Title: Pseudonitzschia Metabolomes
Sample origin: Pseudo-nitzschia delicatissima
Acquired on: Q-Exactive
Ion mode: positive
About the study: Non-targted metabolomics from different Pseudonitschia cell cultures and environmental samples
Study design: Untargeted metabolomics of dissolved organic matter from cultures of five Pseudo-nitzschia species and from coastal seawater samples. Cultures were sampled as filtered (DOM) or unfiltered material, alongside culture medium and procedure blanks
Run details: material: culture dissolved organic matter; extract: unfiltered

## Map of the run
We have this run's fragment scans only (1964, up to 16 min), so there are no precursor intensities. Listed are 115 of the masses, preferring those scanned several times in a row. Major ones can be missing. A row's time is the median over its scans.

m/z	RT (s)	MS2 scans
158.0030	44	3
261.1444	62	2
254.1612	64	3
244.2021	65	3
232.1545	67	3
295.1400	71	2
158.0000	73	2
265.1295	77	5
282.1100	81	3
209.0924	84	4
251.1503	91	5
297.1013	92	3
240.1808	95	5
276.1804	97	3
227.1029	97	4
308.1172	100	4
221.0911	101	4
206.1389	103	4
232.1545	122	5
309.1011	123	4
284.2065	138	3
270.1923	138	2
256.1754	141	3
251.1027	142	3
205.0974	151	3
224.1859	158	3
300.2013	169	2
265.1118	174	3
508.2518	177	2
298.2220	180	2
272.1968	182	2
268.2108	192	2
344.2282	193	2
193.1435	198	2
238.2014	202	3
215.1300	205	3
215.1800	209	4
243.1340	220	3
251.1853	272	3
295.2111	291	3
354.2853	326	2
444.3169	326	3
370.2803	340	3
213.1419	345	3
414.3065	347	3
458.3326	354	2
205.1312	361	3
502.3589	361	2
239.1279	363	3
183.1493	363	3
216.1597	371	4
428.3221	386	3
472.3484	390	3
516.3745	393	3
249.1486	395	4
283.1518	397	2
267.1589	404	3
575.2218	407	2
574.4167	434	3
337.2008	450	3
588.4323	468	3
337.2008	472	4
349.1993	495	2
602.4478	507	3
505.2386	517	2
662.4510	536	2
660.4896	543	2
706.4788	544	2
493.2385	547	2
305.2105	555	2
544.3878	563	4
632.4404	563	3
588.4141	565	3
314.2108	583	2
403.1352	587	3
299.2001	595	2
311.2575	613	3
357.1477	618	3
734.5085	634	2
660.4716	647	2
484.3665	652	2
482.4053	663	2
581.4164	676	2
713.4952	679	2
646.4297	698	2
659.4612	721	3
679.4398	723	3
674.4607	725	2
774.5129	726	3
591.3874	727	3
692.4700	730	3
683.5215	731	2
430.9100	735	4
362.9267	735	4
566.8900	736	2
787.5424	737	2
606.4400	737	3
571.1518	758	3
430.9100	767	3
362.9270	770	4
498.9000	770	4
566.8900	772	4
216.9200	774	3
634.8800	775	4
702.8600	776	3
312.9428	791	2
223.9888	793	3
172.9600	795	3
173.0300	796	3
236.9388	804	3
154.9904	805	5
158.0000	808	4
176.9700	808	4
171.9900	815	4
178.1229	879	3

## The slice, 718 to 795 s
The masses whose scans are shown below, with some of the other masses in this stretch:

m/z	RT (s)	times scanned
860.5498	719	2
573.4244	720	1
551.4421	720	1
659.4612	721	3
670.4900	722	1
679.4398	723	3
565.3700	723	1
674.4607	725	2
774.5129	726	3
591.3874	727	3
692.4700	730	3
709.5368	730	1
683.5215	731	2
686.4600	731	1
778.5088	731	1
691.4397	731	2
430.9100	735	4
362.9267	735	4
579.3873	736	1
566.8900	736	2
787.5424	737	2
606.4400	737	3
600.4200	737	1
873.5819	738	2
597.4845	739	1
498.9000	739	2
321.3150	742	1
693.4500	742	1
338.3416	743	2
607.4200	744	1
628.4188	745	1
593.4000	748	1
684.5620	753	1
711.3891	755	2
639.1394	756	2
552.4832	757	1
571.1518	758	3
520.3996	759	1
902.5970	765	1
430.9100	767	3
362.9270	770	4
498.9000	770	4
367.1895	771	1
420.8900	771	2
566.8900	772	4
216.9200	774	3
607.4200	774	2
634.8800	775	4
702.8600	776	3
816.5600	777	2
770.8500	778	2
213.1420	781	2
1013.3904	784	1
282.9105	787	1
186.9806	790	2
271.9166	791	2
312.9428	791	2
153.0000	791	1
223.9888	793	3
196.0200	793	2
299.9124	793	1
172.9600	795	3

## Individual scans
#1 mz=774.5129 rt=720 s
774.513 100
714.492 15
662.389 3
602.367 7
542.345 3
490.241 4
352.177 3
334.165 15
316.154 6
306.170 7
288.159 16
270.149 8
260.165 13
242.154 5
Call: Mass differences fit C2H4O2 to 714.492.

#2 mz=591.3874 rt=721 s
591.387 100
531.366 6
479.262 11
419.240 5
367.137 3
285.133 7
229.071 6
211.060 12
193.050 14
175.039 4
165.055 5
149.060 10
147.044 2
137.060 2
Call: Assigned product ions: 531.366 C30H52NaO6+, 479.262 C24H40NaO8+, 285.133 C14H21O6+, 211.060 C10H11O5+, 193.050 C10H9O4+, 149.060 C9H9O2+. Tentative composition C32H56NaO8+. (p = 0.68)

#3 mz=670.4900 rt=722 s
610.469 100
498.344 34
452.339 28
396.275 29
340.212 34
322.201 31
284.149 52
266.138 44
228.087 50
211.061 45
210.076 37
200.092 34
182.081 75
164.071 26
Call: Likely formula C37H67NO9 ([M+H]+, ion C37H68NO9+). This ion alone may not settle the call. (p = 0.81)

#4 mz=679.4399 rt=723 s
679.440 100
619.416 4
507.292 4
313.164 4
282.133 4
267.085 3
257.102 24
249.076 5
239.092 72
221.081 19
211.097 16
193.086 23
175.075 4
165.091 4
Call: Tentative composition C36H64NaO10+. (p = 0.54)

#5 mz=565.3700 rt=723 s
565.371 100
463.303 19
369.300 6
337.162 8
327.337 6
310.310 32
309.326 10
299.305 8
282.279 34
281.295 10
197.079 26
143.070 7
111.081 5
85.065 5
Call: Fragments with one fitting formula: 143.070 C7H11O3+, 111.081 C7H11O+, 85.065 C5H9O+.

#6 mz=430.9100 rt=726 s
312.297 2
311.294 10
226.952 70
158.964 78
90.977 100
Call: Likely salt cluster ion. (p = 0.80)

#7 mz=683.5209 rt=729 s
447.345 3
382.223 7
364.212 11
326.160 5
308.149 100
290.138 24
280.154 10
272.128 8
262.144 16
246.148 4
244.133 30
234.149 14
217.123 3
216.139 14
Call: Assigned ions: 308.149 C16H22NO5+, 290.138 C16H20NO4+, 262.144 C15H20NO3+, 244.133 C15H18NO2+, 234.149 C14H20NO2+, 216.139 C14H18NO+. Tentative composition C38H71N2O8+. (p = 0.58)

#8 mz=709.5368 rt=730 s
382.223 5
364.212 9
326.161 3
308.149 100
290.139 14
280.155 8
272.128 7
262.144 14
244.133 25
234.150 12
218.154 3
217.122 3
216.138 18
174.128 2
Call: Ranked ion formulas (unconfirmed): C40H73N2O8+, score 0.57. If C40H73N2O8+: fragments: 308.149 C16H22NO5+, 290.139 C16H20NO4+, 262.144 C15H20NO3+, 244.133 C15H18NO2+, 234.150 C14H20NO2+, 216.138 C14H18NO+.

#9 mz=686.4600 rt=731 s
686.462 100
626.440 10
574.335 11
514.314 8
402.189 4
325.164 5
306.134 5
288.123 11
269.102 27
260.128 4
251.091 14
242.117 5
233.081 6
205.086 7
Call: Ranked ion formulas (unconfirmed): C33H69NO11P+, score 0.22; C38H65NNaO8+, score 0.13. Mass differences fit C2H4O2 to 626.440.

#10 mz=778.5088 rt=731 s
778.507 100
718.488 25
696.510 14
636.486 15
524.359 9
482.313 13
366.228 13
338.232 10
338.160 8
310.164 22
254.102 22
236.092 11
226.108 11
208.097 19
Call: Mass differences fit C2H4O2 to 718.488.

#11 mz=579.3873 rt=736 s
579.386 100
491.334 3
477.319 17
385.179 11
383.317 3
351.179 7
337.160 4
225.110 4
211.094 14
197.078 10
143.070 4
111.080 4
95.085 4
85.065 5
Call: Fragments with one fitting formula: 143.070 C7H11O3+, 111.080 C7H11O+, 95.085 C7H11+, 85.065 C5H9O+.

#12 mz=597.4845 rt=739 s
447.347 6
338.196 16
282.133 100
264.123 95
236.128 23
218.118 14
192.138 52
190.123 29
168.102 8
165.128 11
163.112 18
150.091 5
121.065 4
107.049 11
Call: Ranked ion formulas (unconfirmed): C34H65N2O6+, score 0.49. Fragments with one fitting formula: 165.128 C11H17O+, 163.112 C11H15O+, 150.091 C9H12NO+, 107.049 C7H7O+.

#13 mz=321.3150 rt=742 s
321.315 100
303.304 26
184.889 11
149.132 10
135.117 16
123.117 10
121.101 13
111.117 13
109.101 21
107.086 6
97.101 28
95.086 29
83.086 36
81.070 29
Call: Fragment formulas: 303.304 C22H39+, 109.101 C8H13+, 97.101 C7H13+, 95.086 C7H11+, 83.086 C6H11+, 81.070 C6H9+. Composition C22H41O+; not identified further. (p = 1.00) Likely class: Fatty Acyls.

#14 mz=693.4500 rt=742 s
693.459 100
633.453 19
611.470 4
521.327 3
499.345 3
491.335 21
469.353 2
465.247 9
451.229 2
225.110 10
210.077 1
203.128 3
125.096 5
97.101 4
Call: Fragments with one fitting formula: 125.096 C8H13O+, 97.101 C7H13+.

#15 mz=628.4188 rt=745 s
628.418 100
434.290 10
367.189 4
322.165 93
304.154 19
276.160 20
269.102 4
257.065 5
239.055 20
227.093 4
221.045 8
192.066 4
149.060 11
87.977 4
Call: Ranked ion formulas (unconfirmed): C30H63NO10P+, score 0.22.

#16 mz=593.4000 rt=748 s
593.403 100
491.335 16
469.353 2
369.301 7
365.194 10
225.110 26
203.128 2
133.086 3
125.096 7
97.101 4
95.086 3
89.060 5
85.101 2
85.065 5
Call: Fragments with one fitting formula: 133.086 C6H13O3+, 125.096 C8H13O+, 97.101 C7H13+, 89.060 C4H9O2+, 85.065 C5H9O+. Commonly read as 89.060 (polyethylene glycol unit), though other structures fit.

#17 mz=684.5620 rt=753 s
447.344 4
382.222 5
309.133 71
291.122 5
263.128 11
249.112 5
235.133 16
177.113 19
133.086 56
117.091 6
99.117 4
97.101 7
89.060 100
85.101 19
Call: Tentatively CCCCCCCCCCCCCCCCCCOCCOCCOCCOCCOCCOCCOCCOCCOCCO or a related isomer (C36H74O10, [M+NH4]+). (p = 0.69) Likely class: Organooxygen compounds.

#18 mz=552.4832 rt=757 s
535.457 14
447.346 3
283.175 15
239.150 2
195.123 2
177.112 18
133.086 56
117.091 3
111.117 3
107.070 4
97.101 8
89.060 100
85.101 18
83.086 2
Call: Tentatively CCCCCCCCCCCCCCCCCCOCCOCCOCCOCCOCCOCCO or a related isomer (C30H62O7, [M+NH4]+). (p = 0.65) Likely class: Organooxygen compounds.

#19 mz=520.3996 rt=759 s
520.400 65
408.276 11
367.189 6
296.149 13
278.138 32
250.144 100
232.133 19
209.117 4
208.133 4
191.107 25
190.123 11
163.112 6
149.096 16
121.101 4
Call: Formula only (level 4): ion C31H54NO5+; adduct uncertain.

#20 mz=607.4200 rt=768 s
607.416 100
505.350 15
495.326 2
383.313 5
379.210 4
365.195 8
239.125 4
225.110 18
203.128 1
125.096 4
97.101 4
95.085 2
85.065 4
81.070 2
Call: Ranked ion formulas (unconfirmed): C33H60NaO8+, score 0.09. Fragments with one fitting formula: 97.101 C7H13+, 95.085 C7H11+, 85.065 C5H9O+, 81.070 C6H9+.

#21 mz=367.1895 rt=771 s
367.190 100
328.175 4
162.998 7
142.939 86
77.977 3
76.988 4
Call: Tentative composition C17H36O2PS2+. (p = 0.64)

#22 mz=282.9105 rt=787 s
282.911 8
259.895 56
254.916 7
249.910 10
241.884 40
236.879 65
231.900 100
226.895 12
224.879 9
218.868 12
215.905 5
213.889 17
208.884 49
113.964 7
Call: Likely inorganic or metal-containing ion. (p = 0.80)

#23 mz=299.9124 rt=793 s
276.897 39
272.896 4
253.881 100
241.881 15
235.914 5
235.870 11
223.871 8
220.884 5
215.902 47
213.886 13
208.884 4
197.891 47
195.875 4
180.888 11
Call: Likely inorganic or metal-containing ion. (p = 0.80)

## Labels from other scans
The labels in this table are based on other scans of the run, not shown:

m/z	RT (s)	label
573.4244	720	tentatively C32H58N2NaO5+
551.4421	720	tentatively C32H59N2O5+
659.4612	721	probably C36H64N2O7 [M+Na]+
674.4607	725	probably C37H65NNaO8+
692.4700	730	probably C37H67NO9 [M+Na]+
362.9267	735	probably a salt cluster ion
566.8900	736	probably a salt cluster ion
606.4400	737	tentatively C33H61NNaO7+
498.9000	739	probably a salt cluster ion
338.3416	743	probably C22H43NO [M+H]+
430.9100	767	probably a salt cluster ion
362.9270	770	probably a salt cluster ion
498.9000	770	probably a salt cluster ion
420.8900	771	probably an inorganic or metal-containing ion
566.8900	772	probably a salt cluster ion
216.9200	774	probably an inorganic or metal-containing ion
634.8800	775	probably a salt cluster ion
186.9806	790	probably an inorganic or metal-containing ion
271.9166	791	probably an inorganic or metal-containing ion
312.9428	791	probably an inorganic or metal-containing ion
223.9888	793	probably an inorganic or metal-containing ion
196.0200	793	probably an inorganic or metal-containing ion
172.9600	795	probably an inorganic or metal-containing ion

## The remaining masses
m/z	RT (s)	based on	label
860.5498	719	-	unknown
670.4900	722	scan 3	probably C37H67NO9 [M+H]+
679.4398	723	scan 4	tentatively C36H64NaO10+
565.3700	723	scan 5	unknown
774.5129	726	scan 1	unknown
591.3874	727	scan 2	tentatively C32H56NaO8+
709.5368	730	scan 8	unknown
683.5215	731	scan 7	tentatively C38H71N2O8+
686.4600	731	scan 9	unknown
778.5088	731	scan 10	unknown
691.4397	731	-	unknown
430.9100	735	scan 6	probably a salt cluster ion
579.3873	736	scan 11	unknown
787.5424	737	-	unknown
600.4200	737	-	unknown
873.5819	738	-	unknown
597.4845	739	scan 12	unknown
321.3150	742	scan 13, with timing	probably [M+H-NH3]+ of the molecule that gives 338.3416 (C22H43NO)
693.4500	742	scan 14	unknown
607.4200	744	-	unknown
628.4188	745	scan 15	unknown
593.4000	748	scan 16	unknown
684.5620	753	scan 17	tentatively CCCCCCCCCCCCCCCCCCOCCOCCOCCOCCOCCOCCOCCOCCOCCO or an isomer, C36H74O10 [M+NH4]+, usually a lab contaminant
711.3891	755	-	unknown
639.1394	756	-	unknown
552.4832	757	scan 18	tentatively CCCCCCCCCCCCCCCCCCOCCOCCOCCOCCOCCOCCO or an isomer, C30H62O7 [M+NH4]+, usually a lab contaminant
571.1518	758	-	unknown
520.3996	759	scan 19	C31H54NO5+
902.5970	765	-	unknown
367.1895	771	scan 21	tentatively C17H36O2PS2+
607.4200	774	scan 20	unknown
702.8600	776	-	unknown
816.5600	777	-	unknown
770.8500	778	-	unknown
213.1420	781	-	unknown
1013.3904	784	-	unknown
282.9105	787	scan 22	probably an inorganic or metal-containing ion
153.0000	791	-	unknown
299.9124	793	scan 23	probably an inorganic or metal-containing ion

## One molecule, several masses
- At 743 s, 2 masses probably come from one molecule, C22H43NO: 338.3416 [M+H]+ and 321.3150 [M+H-NH3]+.